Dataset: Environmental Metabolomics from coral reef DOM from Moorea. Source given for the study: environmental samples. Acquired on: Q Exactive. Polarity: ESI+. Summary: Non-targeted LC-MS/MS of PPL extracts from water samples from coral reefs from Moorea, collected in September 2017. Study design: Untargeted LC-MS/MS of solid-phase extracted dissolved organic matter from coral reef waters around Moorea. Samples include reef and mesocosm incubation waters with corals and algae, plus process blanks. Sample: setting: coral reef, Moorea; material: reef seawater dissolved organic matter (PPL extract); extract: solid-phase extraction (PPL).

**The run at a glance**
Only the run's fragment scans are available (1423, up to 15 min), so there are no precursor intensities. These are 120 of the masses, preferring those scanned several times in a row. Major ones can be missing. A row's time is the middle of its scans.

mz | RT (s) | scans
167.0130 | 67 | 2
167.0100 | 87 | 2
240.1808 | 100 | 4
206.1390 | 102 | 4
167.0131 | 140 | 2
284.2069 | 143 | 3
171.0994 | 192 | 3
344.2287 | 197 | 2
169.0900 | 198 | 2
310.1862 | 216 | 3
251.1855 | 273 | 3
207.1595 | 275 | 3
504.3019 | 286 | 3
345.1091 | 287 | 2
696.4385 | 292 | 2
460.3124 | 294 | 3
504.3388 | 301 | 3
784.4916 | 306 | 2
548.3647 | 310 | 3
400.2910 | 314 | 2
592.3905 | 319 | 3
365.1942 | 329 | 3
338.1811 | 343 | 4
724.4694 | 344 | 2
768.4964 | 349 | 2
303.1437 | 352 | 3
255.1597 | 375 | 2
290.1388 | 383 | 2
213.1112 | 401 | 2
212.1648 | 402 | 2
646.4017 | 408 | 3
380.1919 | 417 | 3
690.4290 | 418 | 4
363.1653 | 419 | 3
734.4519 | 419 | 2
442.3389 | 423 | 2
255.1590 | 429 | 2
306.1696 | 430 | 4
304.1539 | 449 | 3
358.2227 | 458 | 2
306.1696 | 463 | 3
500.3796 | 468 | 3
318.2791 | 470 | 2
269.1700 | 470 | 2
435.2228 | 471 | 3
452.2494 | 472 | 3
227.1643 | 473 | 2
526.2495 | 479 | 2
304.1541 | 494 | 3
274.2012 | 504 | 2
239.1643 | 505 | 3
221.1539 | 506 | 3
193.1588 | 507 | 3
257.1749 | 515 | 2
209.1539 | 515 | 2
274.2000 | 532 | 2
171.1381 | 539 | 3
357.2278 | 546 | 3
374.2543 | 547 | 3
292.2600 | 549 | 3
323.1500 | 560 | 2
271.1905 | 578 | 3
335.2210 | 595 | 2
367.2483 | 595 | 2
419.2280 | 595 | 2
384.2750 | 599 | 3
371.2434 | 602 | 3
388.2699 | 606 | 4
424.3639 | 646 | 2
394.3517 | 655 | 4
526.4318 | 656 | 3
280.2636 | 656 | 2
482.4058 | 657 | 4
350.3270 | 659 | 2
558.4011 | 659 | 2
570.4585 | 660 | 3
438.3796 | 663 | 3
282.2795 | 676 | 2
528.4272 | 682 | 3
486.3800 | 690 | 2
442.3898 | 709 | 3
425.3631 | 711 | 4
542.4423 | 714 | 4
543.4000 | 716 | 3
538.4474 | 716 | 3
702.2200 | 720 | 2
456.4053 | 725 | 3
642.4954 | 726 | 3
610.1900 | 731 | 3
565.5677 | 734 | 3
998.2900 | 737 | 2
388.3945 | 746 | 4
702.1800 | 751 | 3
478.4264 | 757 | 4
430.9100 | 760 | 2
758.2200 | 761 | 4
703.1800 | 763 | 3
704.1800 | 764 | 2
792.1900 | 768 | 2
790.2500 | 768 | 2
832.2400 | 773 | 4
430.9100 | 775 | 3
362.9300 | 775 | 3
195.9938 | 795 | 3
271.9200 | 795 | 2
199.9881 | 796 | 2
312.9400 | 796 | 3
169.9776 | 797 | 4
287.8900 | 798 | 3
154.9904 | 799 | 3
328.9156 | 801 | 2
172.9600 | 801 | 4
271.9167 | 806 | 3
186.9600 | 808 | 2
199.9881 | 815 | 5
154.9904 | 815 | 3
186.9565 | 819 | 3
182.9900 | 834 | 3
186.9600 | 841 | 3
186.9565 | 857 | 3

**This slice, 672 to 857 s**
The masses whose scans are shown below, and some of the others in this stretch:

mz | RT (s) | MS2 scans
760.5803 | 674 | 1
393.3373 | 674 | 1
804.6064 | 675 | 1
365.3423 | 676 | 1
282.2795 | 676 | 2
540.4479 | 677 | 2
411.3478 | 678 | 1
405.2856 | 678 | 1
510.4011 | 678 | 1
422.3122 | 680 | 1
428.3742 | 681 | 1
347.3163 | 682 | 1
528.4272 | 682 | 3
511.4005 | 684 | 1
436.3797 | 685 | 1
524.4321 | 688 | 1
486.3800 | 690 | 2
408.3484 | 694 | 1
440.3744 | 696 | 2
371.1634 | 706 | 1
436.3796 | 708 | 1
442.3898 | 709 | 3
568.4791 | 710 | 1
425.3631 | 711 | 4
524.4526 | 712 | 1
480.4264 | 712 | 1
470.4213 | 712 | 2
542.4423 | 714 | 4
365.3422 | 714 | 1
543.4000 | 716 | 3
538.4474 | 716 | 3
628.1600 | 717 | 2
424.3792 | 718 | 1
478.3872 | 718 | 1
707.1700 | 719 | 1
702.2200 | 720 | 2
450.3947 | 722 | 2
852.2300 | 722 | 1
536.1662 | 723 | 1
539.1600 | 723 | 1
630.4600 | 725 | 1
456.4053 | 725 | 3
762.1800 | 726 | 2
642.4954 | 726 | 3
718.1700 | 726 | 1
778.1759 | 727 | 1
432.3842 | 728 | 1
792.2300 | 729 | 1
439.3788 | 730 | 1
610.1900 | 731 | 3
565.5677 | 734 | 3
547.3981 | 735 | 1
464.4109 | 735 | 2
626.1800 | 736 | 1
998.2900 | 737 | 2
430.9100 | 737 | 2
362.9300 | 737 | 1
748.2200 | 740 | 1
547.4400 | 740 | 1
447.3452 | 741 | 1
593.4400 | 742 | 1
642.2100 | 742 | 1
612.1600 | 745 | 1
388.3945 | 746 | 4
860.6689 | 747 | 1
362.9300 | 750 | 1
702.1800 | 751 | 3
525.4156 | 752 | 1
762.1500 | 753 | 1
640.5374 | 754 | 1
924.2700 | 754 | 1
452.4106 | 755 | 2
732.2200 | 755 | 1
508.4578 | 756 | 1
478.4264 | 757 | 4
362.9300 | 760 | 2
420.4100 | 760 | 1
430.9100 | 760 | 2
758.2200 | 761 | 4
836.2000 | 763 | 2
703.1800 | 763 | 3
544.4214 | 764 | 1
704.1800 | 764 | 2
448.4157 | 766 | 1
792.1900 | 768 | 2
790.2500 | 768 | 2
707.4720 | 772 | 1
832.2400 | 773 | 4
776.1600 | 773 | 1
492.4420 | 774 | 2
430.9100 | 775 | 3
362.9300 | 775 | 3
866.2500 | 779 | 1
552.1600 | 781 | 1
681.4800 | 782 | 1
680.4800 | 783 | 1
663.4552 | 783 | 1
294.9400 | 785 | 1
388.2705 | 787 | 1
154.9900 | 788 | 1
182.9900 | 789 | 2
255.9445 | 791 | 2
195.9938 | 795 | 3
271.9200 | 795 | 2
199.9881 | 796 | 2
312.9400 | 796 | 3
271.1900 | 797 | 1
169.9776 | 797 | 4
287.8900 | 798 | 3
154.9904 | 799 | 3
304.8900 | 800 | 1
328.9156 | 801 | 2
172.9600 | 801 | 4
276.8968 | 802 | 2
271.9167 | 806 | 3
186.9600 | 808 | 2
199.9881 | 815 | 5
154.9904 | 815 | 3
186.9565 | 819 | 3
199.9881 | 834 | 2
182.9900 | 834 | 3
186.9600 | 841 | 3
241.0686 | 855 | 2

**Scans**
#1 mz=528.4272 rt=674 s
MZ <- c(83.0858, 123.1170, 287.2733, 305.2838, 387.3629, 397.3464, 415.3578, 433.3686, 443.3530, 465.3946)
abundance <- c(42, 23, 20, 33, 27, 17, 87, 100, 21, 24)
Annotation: Composition C30H58NO6+; not identified further.
Fragment ions:
- m/z 83.0858 C6H11+
- m/z 123.1170 C9H15+
- m/z 287.2733 C21H35+
- m/z 305.2838 C21H37O+
- m/z 387.3629 C27H47O+
- m/z 397.3464 C28H45O+
- m/z 415.3578 C28H47O2+
- m/z 433.3686 C28H49O3+
- m/z 443.3530 C29H47O3+
- m/z 465.3946 C29H53O4+ (CH5NO2 lost)

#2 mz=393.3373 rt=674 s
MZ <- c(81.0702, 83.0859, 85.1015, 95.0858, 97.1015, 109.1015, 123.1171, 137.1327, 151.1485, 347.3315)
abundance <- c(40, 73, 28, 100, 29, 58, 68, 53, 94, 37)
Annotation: Composition C25H45O3+; not identified further.
Fragment ions:
- m/z 81.0702 C6H9+
- m/z 83.0859 C6H11+
- m/z 85.1015 C6H13+
- m/z 95.0858 C7H11+
- m/z 97.1015 C7H13+
- m/z 109.1015 C8H13+
- m/z 123.1171 C9H15+
- m/z 137.1327 C10H17+
- m/z 151.1485 C11H19+
- m/z 347.3315 C24H43O+ (CH2O2 lost)

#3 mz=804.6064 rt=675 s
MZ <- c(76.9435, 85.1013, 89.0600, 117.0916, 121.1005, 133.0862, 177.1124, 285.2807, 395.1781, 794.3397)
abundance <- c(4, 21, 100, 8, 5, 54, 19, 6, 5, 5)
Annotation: Likely formula C40H82O14 ([M+NH4]+, ion C40H86NO14+). Class: Organooxygen compounds.
Candidates for C40H82O14 [M+NH4]+, with the chance of each:
- CCCCCCCCCCCCCCOCCOCCOCCOCCOCCOCCOCCOCCOCCOCCOCCOCCOCCO, p=0.49
- none of these, p=0.51
Fragment ions:
- m/z 85.1013 C6H13+
- m/z 89.0600 C4H9O2+
- m/z 117.0916 C6H13O2+
- m/z 121.1005 C9H13+
- m/z 133.0862 C6H13O3+
- m/z 177.1124 C8H17O4+

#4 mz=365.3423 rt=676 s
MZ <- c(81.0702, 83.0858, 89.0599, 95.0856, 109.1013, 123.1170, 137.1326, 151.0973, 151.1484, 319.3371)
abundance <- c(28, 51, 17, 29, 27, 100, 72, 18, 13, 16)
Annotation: Composition C24H45O2+; not identified further.
Fragment ions:
- m/z 81.0702 C6H9+
- m/z 83.0858 C6H11+
- m/z 95.0856 C7H11+
- m/z 109.1013 C8H13+
- m/z 123.1170 C9H15+
- m/z 137.1326 C10H17+
- m/z 151.1484 C11H19+
- m/z 319.3371 C23H43+ (CH2O2 lost)

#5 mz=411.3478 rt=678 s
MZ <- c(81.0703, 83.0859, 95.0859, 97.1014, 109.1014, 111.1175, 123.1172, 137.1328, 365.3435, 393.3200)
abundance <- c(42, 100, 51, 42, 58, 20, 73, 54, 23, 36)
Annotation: Composition C25H47O4+; not identified further.
Fragment ions:
- m/z 81.0703 C6H9+
- m/z 83.0859 C6H11+
- m/z 95.0859 C7H11+
- m/z 97.1014 C7H13+
- m/z 109.1014 C8H13+
- m/z 111.1175 C8H15+
- m/z 123.1172 C9H15+
- m/z 137.1328 C10H17+
- m/z 365.3435 C24H45O2+ (CH2O2 lost)

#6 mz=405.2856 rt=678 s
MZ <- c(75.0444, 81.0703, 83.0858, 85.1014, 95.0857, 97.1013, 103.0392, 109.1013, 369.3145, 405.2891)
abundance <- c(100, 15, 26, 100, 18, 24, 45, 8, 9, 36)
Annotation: Ion formula probably C21H41O7+.
Fragment ions:
- m/z 75.0444 C3H7O2+
- m/z 81.0703 C6H9+
- m/z 83.0858 C6H11+
- m/z 85.1014 C6H13+
- m/z 95.0857 C7H11+
- m/z 97.1013 C7H13+
- m/z 103.0392 C4H7O3+
- m/z 109.1013 C8H13+
- m/z 405.2891 precursor

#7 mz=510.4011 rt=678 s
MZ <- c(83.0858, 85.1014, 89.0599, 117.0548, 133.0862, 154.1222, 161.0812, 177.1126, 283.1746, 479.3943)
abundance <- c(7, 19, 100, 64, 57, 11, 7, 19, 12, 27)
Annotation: Likely formula C26H52O8 ([M+NH4]+, ion C26H56NO8+).
Fragment ions:
- m/z 83.0858 C6H11+
- m/z 85.1014 C6H13+
- m/z 89.0599 C4H9O2+
- m/z 117.0548 C5H9O3+
- m/z 133.0862 C6H13O3+
- m/z 154.1222 C9H16NO+
- m/z 161.0812 C7H13O4+
- m/z 177.1126 C8H17O4+
- m/z 283.1746 C12H27O7+

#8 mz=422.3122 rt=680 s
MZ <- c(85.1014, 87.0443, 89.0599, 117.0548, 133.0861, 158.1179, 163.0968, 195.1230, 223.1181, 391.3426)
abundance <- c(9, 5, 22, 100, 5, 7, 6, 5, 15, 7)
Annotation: [M+NH4]+ of C21H40O7; a weak lead is CCCCCCCCCCCC(=O)OCCOCCOCCOCC(=O)OC or something close to it.
Candidates for C21H40O7 [M+NH4]+, with the chance of each:
- CCCCCCCCCCCC(=O)OCCOCCOCCOCC(=O)OC, p=0.14
- none of these, p=0.86
Fragment ions:
- m/z 85.1014 C6H13+
- m/z 87.0443 C4H7O2+
- m/z 89.0599 C4H9O2+
- m/z 117.0548 C5H9O3+
- m/z 133.0861 C6H13O3+
- m/z 158.1179 C8H16NO2+
- m/z 163.0968 C7H15O4+
- m/z 195.1230 C8H19O5+
- m/z 223.1181 C9H19O6+

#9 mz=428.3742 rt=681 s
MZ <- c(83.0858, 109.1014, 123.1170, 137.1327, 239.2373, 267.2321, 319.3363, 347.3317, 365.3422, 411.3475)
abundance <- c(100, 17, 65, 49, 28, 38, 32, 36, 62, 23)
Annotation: Composition C25H50NO4+; not identified further.
Fragment ions:
- m/z 83.0858 C6H11+
- m/z 109.1014 C8H13+
- m/z 123.1170 C9H15+
- m/z 137.1327 C10H17+
- m/z 239.2373 C16H31O+
- m/z 267.2321 C17H31O2+
- m/z 319.3363 C23H43+
- m/z 347.3317 C24H43O+
- m/z 365.3422 C24H45O2+ (CH5NO2 lost)
- m/z 411.3475 C25H47O4+ (NH3 lost)

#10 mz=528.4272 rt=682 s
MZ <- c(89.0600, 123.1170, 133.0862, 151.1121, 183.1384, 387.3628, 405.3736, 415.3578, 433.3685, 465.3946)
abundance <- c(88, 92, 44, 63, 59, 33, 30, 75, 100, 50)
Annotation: Composition C30H58NO6+; not identified further.
Fragment ions:
- m/z 123.1170 C9H15+
- m/z 151.1121 C10H15O+
- m/z 183.1384 C11H19O2+
- m/z 387.3628 C27H47O+
- m/z 405.3736 C27H49O2+
- m/z 415.3578 C28H47O2+
- m/z 433.3685 C28H49O3+
- m/z 465.3946 C29H53O4+ (CH5NO2 lost)

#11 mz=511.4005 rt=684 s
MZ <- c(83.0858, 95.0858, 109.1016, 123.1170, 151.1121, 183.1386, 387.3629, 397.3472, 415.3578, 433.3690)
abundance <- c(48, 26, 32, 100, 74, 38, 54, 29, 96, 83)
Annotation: Likely formula C30H54O6 ([M+H]+, ion C30H55O6+).
Fragment ions:
- m/z 83.0858 C6H11+
- m/z 95.0858 C7H11+
- m/z 109.1016 C8H13+
- m/z 123.1170 C9H15+
- m/z 151.1121 C10H15O+
- m/z 183.1386 C11H19O2+
- m/z 387.3629 C27H47O+
- m/z 397.3472 C28H45O+
- m/z 415.3578 C28H47O2+
- m/z 433.3690 C28H49O3+ (C2H6O3 lost)

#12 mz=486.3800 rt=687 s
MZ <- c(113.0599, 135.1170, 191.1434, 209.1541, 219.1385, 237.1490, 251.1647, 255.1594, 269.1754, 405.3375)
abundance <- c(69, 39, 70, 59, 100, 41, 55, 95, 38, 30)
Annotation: Composition C27H52NO6+; not identified further.
Fragment ions:
- m/z 113.0599 C6H9O2+
- m/z 135.1170 C10H15+
- m/z 191.1434 C13H19O+
- m/z 209.1541 C13H21O2+
- m/z 219.1385 C14H19O2+
- m/z 237.1490 C14H21O3+
- m/z 251.1647 C15H23O3+
- m/z 255.1594 C14H23O4+
- m/z 269.1754 C15H25O4+
- m/z 405.3375 C26H45O3+

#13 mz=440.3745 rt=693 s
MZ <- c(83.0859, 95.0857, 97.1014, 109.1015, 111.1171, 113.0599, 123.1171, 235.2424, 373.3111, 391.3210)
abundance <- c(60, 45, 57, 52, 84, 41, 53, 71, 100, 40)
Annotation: Composition C26H50NO4+; not identified further.
Fragment ions:
- m/z 83.0859 C6H11+
- m/z 95.0857 C7H11+
- m/z 97.1014 C7H13+
- m/z 109.1015 C8H13+
- m/z 111.1171 C8H15+
- m/z 113.0599 C6H9O2+
- m/z 123.1171 C9H15+
- m/z 235.2424 C17H31+
- m/z 373.3111 C25H41O2+
- m/z 391.3210 C25H43O3+

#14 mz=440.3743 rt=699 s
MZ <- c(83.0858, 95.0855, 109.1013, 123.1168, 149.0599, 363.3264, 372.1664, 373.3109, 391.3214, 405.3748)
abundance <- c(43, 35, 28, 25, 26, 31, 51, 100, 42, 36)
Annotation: Likely formula C26H46O4 ([M+NH4]+, ion C26H50NO4+).
Fragment ions:
- m/z 83.0858 C6H11+
- m/z 95.0855 C7H11+
- m/z 109.1013 C8H13+
- m/z 123.1168 C9H15+
- m/z 149.0599 C9H9O2+
- m/z 363.3264 C24H43O2+ (C2H7NO2 lost)
- m/z 373.3109 C25H41O2+
- m/z 391.3214 C25H43O3+

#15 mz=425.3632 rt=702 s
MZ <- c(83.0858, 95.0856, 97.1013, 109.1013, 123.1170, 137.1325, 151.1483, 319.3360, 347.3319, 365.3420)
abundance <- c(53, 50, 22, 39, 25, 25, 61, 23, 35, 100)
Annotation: Composition C26H49O4+; not identified further.
Fragment ions:
- m/z 83.0858 C6H11+
- m/z 95.0856 C7H11+
- m/z 97.1013 C7H13+
- m/z 109.1013 C8H13+
- m/z 123.1170 C9H15+
- m/z 137.1325 C10H17+
- m/z 151.1483 C11H19+
- m/z 319.3360 C23H43+
- m/z 347.3319 C24H43O+ (C2H6O3 lost)
- m/z 365.3420 C24H45O2+ (C2H4O2 lost)

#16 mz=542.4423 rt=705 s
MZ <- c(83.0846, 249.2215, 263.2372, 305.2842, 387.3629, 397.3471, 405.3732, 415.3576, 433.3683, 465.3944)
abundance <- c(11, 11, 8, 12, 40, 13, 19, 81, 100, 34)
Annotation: Likely formula C31H56O6 ([M+NH4]+, ion C31H60NO6+).
Fragment ions:
- m/z 249.2215 C17H29O+
- m/z 263.2372 C18H31O+
- m/z 305.2842 C21H37O+
- m/z 397.3471 C28H45O+
- m/z 405.3732 C27H49O2+
- m/z 415.3576 C28H47O2+
- m/z 433.3683 C28H49O3+
- m/z 465.3944 C29H53O4+ (C2H7NO2 lost)

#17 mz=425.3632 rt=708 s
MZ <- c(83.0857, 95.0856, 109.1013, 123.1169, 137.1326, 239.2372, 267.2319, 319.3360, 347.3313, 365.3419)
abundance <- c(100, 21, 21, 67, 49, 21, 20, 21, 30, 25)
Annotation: Composition C26H49O4+; not identified further.
Fragment ions:
- m/z 83.0857 C6H11+
- m/z 95.0856 C7H11+
- m/z 109.1013 C8H13+
- m/z 123.1169 C9H15+
- m/z 137.1326 C10H17+
- m/z 239.2372 C16H31O+
- m/z 267.2319 C17H31O2+
- m/z 319.3360 C23H43+
- m/z 347.3313 C24H43O+ (C2H6O3 lost)
- m/z 365.3419 C24H45O2+ (C2H4O2 lost)

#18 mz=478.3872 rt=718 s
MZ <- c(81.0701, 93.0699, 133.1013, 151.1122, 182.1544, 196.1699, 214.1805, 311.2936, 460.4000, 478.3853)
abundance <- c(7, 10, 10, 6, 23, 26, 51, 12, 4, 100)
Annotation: Ion formula probably C27H53NNaO4+. This ion alone may not settle the call.
Fragment ions:
- m/z 81.0701 C6H9+
- m/z 93.0699 C7H9+
- m/z 133.1013 C10H13+
- m/z 151.1122 C10H15O+
- m/z 182.1544 C11H20NO+
- m/z 196.1699 C12H22NO+
- m/z 214.1805 C12H24NO2+
- m/z 311.2936 C20H39O2+
- m/z 478.3853 precursor

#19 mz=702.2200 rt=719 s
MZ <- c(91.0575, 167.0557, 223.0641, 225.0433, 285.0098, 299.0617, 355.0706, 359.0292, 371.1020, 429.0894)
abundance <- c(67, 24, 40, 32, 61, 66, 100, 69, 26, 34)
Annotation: Reads as siloxane background ion.

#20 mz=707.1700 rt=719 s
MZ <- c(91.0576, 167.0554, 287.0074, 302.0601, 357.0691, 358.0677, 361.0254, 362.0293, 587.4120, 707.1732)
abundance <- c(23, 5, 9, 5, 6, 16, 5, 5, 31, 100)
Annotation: No confident match or formula.

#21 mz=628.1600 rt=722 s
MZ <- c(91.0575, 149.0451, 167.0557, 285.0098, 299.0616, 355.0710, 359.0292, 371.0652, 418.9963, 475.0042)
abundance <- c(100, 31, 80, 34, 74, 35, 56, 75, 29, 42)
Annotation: Reads as siloxane background ion.

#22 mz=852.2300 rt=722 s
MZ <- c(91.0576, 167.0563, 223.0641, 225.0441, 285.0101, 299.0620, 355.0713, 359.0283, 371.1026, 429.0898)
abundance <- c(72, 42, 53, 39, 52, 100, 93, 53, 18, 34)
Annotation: Reads as siloxane background ion.

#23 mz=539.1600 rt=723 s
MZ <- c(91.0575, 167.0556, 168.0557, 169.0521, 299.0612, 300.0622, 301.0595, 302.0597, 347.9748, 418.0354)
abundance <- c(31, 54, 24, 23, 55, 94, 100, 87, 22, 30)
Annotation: By mass alone: 168.0557 C10H6N3+.

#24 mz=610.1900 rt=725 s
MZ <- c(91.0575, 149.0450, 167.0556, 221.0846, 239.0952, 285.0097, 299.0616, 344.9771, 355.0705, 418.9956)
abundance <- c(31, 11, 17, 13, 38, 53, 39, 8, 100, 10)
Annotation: Reads as siloxane background ion.

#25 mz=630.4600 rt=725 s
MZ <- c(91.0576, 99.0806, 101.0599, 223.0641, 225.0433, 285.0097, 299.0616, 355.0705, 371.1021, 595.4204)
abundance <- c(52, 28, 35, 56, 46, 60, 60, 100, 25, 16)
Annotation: Reads as siloxane background ion.

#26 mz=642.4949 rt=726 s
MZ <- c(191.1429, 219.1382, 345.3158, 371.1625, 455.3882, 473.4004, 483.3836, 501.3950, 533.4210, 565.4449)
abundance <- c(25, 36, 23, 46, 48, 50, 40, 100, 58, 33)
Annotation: Likely formula C36H64O8 ([M+NH4]+, ion C36H68NO8+).

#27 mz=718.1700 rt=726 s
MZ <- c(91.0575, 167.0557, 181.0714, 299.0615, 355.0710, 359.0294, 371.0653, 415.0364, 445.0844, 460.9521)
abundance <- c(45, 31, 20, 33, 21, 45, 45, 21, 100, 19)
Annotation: Reads as siloxane background ion.

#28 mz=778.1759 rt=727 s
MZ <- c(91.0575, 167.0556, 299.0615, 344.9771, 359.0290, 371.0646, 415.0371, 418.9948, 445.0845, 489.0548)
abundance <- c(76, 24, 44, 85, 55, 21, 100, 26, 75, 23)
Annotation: Reads as siloxane background ion.

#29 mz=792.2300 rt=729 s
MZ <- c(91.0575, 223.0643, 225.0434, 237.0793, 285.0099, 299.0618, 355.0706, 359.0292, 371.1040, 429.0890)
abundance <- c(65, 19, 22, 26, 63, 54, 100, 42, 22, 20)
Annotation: Reads as siloxane background ion.

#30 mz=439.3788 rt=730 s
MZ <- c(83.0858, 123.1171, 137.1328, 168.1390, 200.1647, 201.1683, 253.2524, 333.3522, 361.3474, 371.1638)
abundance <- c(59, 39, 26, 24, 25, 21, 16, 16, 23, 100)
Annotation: Ion formula probably C27H51O4+.
Fragment ions:
- m/z 83.0858 C6H11+
- m/z 123.1171 C9H15+
- m/z 137.1328 C10H17+
- m/z 253.2524 C17H33O+
- m/z 333.3522 C24H45+
- m/z 361.3474 C25H45O+ (C2H6O3 lost)

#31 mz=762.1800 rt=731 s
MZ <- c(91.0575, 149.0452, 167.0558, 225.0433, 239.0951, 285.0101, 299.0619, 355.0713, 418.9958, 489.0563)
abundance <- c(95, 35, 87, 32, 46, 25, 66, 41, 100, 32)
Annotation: Reads as siloxane background ion.

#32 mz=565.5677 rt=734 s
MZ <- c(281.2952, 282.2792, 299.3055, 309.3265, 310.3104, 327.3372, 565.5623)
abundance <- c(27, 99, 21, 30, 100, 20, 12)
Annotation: [M+H]+ of C36H72N2O2; probably N-[2-(hexadecanoylamino)ethyl]octadecanamide, CCCCCCCCCCCCCCCCCC(=O)NCCNC(=O)CCCCCCCCCCCCCCC or a near isomer.
Fragment ions:
- m/z 281.2952 C18H37N2+
- m/z 282.2792 C18H36NO+
- m/z 299.3055 C18H39N2O+
- m/z 309.3265 C20H41N2+
- m/z 310.3104 C20H40NO+
- m/z 327.3372 C20H43N2O+
- m/z 565.5623 precursor

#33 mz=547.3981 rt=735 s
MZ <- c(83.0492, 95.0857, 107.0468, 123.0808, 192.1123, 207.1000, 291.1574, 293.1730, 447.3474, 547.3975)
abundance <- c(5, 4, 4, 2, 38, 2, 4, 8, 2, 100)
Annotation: Likely formula C31H56O6 ([M+Na]+, ion C31H56NaO6+). Class: Fatty Acyls. This ion alone may not settle the call.
Fragment ions:
- m/z 83.0492 C5H7O+
- m/z 95.0857 C7H11+
- m/z 107.0468 C5H8NaO+
- m/z 123.0808 C8H11O+
- m/z 207.1000 C10H16NaO3+
- m/z 291.1574 C15H24NaO4+
- m/z 293.1730 C15H26NaO4+
- m/z 447.3474 C28H47O4+
- m/z 547.3975 precursor

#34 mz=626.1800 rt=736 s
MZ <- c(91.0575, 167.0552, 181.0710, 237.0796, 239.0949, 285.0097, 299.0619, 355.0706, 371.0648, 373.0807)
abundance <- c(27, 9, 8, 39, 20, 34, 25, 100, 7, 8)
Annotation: Reads as siloxane background ion.

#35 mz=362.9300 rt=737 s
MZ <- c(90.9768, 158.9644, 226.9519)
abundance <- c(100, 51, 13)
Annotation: Reads as salt cluster ion.

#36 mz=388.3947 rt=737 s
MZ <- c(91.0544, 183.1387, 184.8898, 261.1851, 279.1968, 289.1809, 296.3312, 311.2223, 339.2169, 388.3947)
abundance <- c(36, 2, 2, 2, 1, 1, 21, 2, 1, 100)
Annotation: [M]+ of C27H50N; probably N-Benzyldimethylstearyl ammonium, CCCCCCCCCCCCCCCCCC[N+](C)(C)Cc1ccccc1 or a near isomer. Class: Benzene and substituted derivatives.
Fragment ions:
- m/z 91.0544 C7H7+
- m/z 296.3312 C20H42N+ (C7H8 lost)
- m/z 388.3947 precursor

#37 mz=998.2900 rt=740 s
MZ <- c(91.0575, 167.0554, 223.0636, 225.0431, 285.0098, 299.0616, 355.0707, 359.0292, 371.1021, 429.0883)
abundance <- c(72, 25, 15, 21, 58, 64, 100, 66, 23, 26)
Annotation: Reads as siloxane background ion.

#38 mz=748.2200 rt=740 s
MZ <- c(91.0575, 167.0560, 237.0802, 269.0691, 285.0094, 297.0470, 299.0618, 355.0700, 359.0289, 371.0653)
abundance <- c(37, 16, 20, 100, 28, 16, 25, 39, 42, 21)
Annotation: Reads as siloxane background ion.

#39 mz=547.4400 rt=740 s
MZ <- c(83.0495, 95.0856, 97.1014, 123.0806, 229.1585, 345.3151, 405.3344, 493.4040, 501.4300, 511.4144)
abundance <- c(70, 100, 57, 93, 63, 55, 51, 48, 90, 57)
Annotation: By mass alone: 123.0806 C8H11O+, 97.1014 C7H13+, 95.0856 C7H11+, 83.0495 C5H7O+.

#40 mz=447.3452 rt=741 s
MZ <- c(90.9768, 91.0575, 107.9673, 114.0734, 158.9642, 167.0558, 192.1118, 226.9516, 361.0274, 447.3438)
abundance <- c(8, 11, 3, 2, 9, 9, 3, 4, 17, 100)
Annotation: Composition C26H48NaO4+; not identified further. This ion alone may not settle the call.

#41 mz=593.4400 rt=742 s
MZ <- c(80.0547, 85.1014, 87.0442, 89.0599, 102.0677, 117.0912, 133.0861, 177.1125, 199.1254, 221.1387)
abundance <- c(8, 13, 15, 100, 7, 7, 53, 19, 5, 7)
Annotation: Ranked ion formulas (unconfirmed): C35H61O7+, score 0.28. By mass alone: 133.0861 C6H13O3+, 117.0912 C6H13O2+, 89.0599 C4H9O2+, 87.0442 C4H7O2+, 85.1014 C6H13+. Commonly read as 133.0861 (polyethylene glycol unit), 89.0599 (polyethylene glycol unit), though other structures fit.

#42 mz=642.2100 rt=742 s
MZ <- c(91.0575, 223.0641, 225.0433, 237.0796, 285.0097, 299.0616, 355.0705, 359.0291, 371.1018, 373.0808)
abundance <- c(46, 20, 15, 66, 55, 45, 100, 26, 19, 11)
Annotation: Reads as siloxane background ion.

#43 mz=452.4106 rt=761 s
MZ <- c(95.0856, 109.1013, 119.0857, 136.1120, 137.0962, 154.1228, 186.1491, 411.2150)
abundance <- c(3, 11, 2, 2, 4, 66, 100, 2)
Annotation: Composition C28H54NO3+; not identified further.
Fragment ions:
- m/z 109.1013 C8H13+
- m/z 154.1228 C9H16NO+
- m/z 186.1491 C10H20NO2+

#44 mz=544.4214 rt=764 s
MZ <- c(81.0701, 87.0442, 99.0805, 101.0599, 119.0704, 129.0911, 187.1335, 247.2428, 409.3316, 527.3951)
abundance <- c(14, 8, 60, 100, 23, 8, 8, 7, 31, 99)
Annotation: Likely formula C30H54O7 ([M+NH4]+, ion C30H58NO7+).
Fragment ions:
- m/z 81.0701 C6H9+
- m/z 87.0442 C4H7O2+
- m/z 99.0805 C6H11O+
- m/z 101.0599 C5H9O2+
- m/z 119.0704 C5H11O3+
- m/z 129.0911 C7H13O2+
- m/z 187.1335 C10H19O3+
- m/z 247.2428 C18H31+
- m/z 409.3316 C25H45O4+
- m/z 527.3951 C30H55O7+ (NH3 lost)

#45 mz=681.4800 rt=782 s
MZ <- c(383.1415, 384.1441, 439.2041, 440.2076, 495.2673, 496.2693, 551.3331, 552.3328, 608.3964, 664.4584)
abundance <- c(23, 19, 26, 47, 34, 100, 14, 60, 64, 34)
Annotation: No annotation.

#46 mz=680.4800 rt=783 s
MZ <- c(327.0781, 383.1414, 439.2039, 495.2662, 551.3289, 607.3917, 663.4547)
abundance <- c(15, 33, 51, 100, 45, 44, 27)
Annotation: Tris(2,4-di-tert-butylphenyl)phosphate, CC(C)(C)c1ccc(OP(=O)(Oc2ccc(C(C)(C)C)cc2C(C)(C)C)Oc2ccc(C(C)(C)C)cc2C(C)(C)C)c(C(C)(C)C)c1 or a close isomer (C42H63O4P, [M+NH4]+).
Candidates for C42H63O4P [M+NH4]+, with the chance of each:
- Tris(2,4-di-tert-butylphenyl)phosphate, CC(C)(C)c1ccc(OP(=O)(Oc2ccc(C(C)(C)C)cc2C(C)(C)C)Oc2ccc(C(C)(C)C)cc2C(C)(C)C)c(C(C)(C)C)c1, p=0.42
- none of these, p=0.58
Fragment ions:
- m/z 327.0781 C18H16O4P+
- m/z 383.1414 C22H24O4P+
- m/z 439.2039 C26H32O4P+
- m/z 495.2662 C30H40O4P+
- m/z 551.3289 C34H48O4P+
- m/z 607.3917 C38H56O4P+ (C4H11N lost)
- m/z 663.4547 C42H64O4P+ (NH3 lost)

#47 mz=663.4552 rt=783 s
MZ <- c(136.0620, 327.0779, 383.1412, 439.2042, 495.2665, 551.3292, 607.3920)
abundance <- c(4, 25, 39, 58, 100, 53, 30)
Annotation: Elutes with scan 46, and together they fit one molecule, C42H63O4P, as [M+NH4]+ there and [M+H]+ here. [M+H]+ of Tris(2,4-di-tert-butylphenyl)phosphate (C42H63O4P); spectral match. CC(C)(C)c1ccc(OP(=O)(Oc2ccc(C(C)(C)C)cc2C(C)(C)C)Oc2ccc(C(C)(C)C)cc2C(C)(C)C)c(C(C)(C)C)c1.
Fragment ions:
- m/z 383.1412 C22H24O4P+
- m/z 439.2042 C26H32O4P+
- m/z 495.2665 C30H40O4P+
- m/z 551.3292 C34H48O4P+
- m/z 607.3920 C38H56O4P+ (C4H8 lost)

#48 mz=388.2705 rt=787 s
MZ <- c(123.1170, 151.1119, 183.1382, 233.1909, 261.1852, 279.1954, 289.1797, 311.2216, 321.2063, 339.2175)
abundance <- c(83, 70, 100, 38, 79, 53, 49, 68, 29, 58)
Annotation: Likely formula C20H34O6 ([M+NH4]+, ion C20H38NO6+).
Fragment ions:
- m/z 123.1170 C9H15+
- m/z 151.1119 C10H15O+
- m/z 183.1382 C11H19O2+
- m/z 261.1852 C17H25O2+
- m/z 279.1954 C17H27O3+
- m/z 289.1797 C18H25O3+
- m/z 311.2216 C18H31O4+ (C2H7NO2 lost)
- m/z 321.2063 C19H29O4+
- m/z 339.2175 C19H31O5+

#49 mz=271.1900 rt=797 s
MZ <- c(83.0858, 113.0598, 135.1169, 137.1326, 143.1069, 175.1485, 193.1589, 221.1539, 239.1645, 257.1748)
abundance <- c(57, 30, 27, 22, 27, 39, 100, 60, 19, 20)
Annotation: Composition C15H27O4+; not identified further.
Fragment ions:
- m/z 83.0858 C6H11+
- m/z 113.0598 C6H9O2+
- m/z 135.1169 C10H15+
- m/z 137.1326 C10H17+
- m/z 143.1069 C8H15O2+
- m/z 175.1485 C13H19+
- m/z 193.1589 C13H21O+ (C2H6O3 lost)
- m/z 221.1539 C14H21O2+
- m/z 239.1645 C14H23O3+ (CH4O lost)
- m/z 257.1748 C14H25O4+ (CH2 lost)

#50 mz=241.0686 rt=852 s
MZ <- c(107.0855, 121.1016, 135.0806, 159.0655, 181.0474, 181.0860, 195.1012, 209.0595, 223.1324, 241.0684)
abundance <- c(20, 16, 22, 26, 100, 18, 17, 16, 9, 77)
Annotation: Composition C9H14NaO6+; not identified further.
Candidates for C9H14O6 [M+Na]+, with the chance of each:
- triacetin, CC(=O)OCC(COC(C)=O)OC(C)=O, p=0.32
- 3-acetyloxy-2-(acetyloxymethyl)-2-methylpropanoic acid, CC(=O)OCC(C)(COC(C)=O)C(=O)O, p=0.03
- Trimethyl 1,2,3-propanetricarboxylate, COC(=O)CC(CC(=O)OC)C(=O)OC, p=0.03
- none of these, p=0.62
Fragment ions:
- m/z 159.0655 C7H11O4+ (C2H3NaO2 lost)
- m/z 181.0474 C7H10NaO4+ (C2H4O2 lost)
- m/z 241.0684 precursor

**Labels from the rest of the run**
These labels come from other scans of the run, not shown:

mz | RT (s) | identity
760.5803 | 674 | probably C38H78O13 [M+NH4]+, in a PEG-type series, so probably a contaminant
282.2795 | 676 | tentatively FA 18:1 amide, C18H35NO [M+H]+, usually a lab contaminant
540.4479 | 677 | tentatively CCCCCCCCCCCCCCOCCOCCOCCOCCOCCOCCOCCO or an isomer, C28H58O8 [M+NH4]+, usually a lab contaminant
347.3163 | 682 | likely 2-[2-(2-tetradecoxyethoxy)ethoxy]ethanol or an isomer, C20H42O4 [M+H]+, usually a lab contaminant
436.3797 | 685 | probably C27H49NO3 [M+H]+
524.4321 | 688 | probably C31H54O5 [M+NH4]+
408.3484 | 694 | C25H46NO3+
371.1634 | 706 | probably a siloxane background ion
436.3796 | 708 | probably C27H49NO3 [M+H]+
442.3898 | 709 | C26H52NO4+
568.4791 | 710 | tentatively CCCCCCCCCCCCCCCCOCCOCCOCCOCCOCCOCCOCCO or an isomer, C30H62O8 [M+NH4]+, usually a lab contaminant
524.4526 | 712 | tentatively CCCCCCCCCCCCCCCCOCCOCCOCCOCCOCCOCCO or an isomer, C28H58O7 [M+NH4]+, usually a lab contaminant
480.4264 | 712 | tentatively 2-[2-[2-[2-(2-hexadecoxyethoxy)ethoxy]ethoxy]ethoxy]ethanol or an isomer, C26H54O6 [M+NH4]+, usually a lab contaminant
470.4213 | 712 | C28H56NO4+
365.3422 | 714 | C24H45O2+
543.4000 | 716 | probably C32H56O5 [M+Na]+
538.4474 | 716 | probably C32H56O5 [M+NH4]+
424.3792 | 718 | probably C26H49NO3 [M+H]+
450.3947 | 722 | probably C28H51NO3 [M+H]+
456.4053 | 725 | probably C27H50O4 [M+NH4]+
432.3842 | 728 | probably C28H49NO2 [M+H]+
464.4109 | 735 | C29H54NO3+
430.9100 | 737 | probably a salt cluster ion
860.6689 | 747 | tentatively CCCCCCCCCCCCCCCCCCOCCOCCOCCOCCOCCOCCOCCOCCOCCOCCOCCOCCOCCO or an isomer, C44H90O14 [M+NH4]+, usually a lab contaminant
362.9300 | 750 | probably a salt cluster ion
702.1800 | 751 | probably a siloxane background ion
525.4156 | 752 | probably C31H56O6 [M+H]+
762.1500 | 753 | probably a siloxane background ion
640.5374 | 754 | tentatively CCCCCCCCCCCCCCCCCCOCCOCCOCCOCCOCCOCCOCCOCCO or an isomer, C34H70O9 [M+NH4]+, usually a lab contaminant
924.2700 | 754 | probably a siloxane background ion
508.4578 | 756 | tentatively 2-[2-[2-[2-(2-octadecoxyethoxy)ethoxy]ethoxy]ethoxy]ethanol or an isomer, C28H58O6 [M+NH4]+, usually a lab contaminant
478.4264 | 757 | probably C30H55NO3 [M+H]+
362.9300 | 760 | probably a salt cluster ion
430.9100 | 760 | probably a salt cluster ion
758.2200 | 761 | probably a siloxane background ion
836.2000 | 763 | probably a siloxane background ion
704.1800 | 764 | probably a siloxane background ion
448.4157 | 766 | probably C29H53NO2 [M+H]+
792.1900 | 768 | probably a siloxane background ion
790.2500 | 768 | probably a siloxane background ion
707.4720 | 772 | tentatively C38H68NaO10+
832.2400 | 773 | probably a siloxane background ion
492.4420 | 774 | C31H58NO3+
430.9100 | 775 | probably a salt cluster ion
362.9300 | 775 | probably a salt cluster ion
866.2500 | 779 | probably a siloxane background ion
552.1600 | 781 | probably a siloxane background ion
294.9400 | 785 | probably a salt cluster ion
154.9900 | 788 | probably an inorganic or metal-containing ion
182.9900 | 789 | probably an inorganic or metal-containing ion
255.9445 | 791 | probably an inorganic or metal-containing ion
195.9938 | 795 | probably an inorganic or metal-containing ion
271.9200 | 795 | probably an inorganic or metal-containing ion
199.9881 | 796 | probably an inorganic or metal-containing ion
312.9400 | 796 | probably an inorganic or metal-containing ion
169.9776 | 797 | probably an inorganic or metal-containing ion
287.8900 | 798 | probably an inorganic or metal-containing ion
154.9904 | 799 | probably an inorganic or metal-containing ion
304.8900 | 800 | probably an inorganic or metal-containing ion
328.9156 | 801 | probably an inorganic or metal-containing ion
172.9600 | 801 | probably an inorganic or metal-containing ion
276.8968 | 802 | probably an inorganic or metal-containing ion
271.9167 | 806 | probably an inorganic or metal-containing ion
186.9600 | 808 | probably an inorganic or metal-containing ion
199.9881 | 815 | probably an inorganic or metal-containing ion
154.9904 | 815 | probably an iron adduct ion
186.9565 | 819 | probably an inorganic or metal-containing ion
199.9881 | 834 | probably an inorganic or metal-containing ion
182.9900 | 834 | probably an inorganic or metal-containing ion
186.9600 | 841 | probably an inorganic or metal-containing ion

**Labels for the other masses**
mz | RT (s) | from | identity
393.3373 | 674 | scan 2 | C25H45O3+
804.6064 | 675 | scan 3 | probably C40H82O14 [M+NH4]+, in a PEG-type series, so probably a contaminant
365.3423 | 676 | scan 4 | C24H45O2+
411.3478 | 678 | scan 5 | C25H47O4+
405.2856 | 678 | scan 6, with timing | probably [M+H]+ of the molecule that gives 422.3122 (tentatively CCCCCCCCCCCC(=O)OCCOCCOCCOCC(=O)OC or an isomer), usually a lab contaminant
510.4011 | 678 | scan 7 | probably C26H52O8 [M+NH4]+
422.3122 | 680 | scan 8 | tentatively CCCCCCCCCCCC(=O)OCCOCCOCCOCC(=O)OC or an isomer, C21H40O7 [M+NH4]+, usually a lab contaminant
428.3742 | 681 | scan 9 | C25H50NO4+
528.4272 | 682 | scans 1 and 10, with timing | probably [M+NH4]+ of the molecule that gives 511.4005 (C30H54O6)
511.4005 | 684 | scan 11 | probably C30H54O6 [M+H]+
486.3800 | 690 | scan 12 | C27H52NO6+
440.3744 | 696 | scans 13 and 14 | probably C26H46O4 [M+NH4]+
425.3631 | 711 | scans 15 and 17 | C26H49O4+
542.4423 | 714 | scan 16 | probably C31H56O6 [M+NH4]+
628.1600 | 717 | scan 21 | probably a siloxane background ion
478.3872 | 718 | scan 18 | tentatively C27H53NNaO4+
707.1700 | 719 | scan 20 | unlabelled
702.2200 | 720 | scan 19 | probably a siloxane background ion
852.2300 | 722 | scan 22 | probably a siloxane background ion
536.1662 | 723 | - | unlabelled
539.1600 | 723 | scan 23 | unlabelled
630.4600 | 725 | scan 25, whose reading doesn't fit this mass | unlabelled
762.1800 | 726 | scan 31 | probably a siloxane background ion
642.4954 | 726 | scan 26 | probably C36H64O8 [M+NH4]+
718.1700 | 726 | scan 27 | probably a siloxane background ion
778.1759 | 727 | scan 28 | probably a siloxane background ion
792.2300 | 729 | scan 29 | probably a siloxane background ion
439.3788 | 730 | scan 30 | tentatively C27H51O4+
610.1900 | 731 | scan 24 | probably a siloxane background ion
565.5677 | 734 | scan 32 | likely N-[2-(hexadecanoylamino)ethyl]octadecanamide or an isomer, C36H72N2O2 [M+H]+, usually a lab contaminant
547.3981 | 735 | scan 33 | probably C31H56O6 [M+Na]+
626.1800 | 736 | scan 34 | probably a siloxane background ion
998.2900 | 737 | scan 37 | probably a siloxane background ion
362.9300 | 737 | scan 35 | probably a salt cluster ion
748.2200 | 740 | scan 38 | probably a siloxane background ion
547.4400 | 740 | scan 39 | unlabelled
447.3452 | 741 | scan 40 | probably C26H48NaO4+
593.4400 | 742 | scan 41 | unlabelled
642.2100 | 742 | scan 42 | probably a siloxane background ion
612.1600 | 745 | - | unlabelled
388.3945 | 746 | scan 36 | likely N-Benzyldimethylstearyl ammonium or an isomer, C27H50N [M]+, usually a lab contaminant
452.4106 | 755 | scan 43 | C28H54NO3+
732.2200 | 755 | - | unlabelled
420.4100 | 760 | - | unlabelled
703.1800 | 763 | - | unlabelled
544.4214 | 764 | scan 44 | probably C30H54O7 [M+NH4]+
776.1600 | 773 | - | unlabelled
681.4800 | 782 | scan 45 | unlabelled
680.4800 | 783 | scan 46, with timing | probably [M+NH4]+ of the molecule that gives 663.4552 (putatively Tris(2,4-di-tert-butylphenyl)phosphate), usually a lab contaminant
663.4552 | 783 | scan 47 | putatively Tris(2,4-di-tert-butylphenyl)phosphate, C42H63O4P [M+H]+, usually a lab contaminant
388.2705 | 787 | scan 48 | probably C20H34O6 [M+NH4]+
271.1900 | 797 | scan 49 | C15H27O4+
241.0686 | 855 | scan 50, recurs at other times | C9H14NaO6+ (perhaps background, or a peak's tail)

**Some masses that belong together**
- At 680 s, 2 masses probably come from one molecule, tentatively CCCCCCCCCCCC(=O)OCCOCCOCCOCC(=O)OC or an isomer (C21H40O7), usually a lab contaminant: 422.3122 [M+NH4]+ and 405.2856 [M+H]+.
- At 684 s, 2 masses probably come from one molecule, C30H54O6: 511.4005 [M+H]+ and 528.4272 [M+NH4]+.
- At 783 s, 2 masses probably come from one molecule, putatively Tris(2,4-di-tert-butylphenyl)phosphate (C42H63O4P), usually a lab contaminant: 663.4552 [M+H]+ and 680.4800 [M+NH4]+.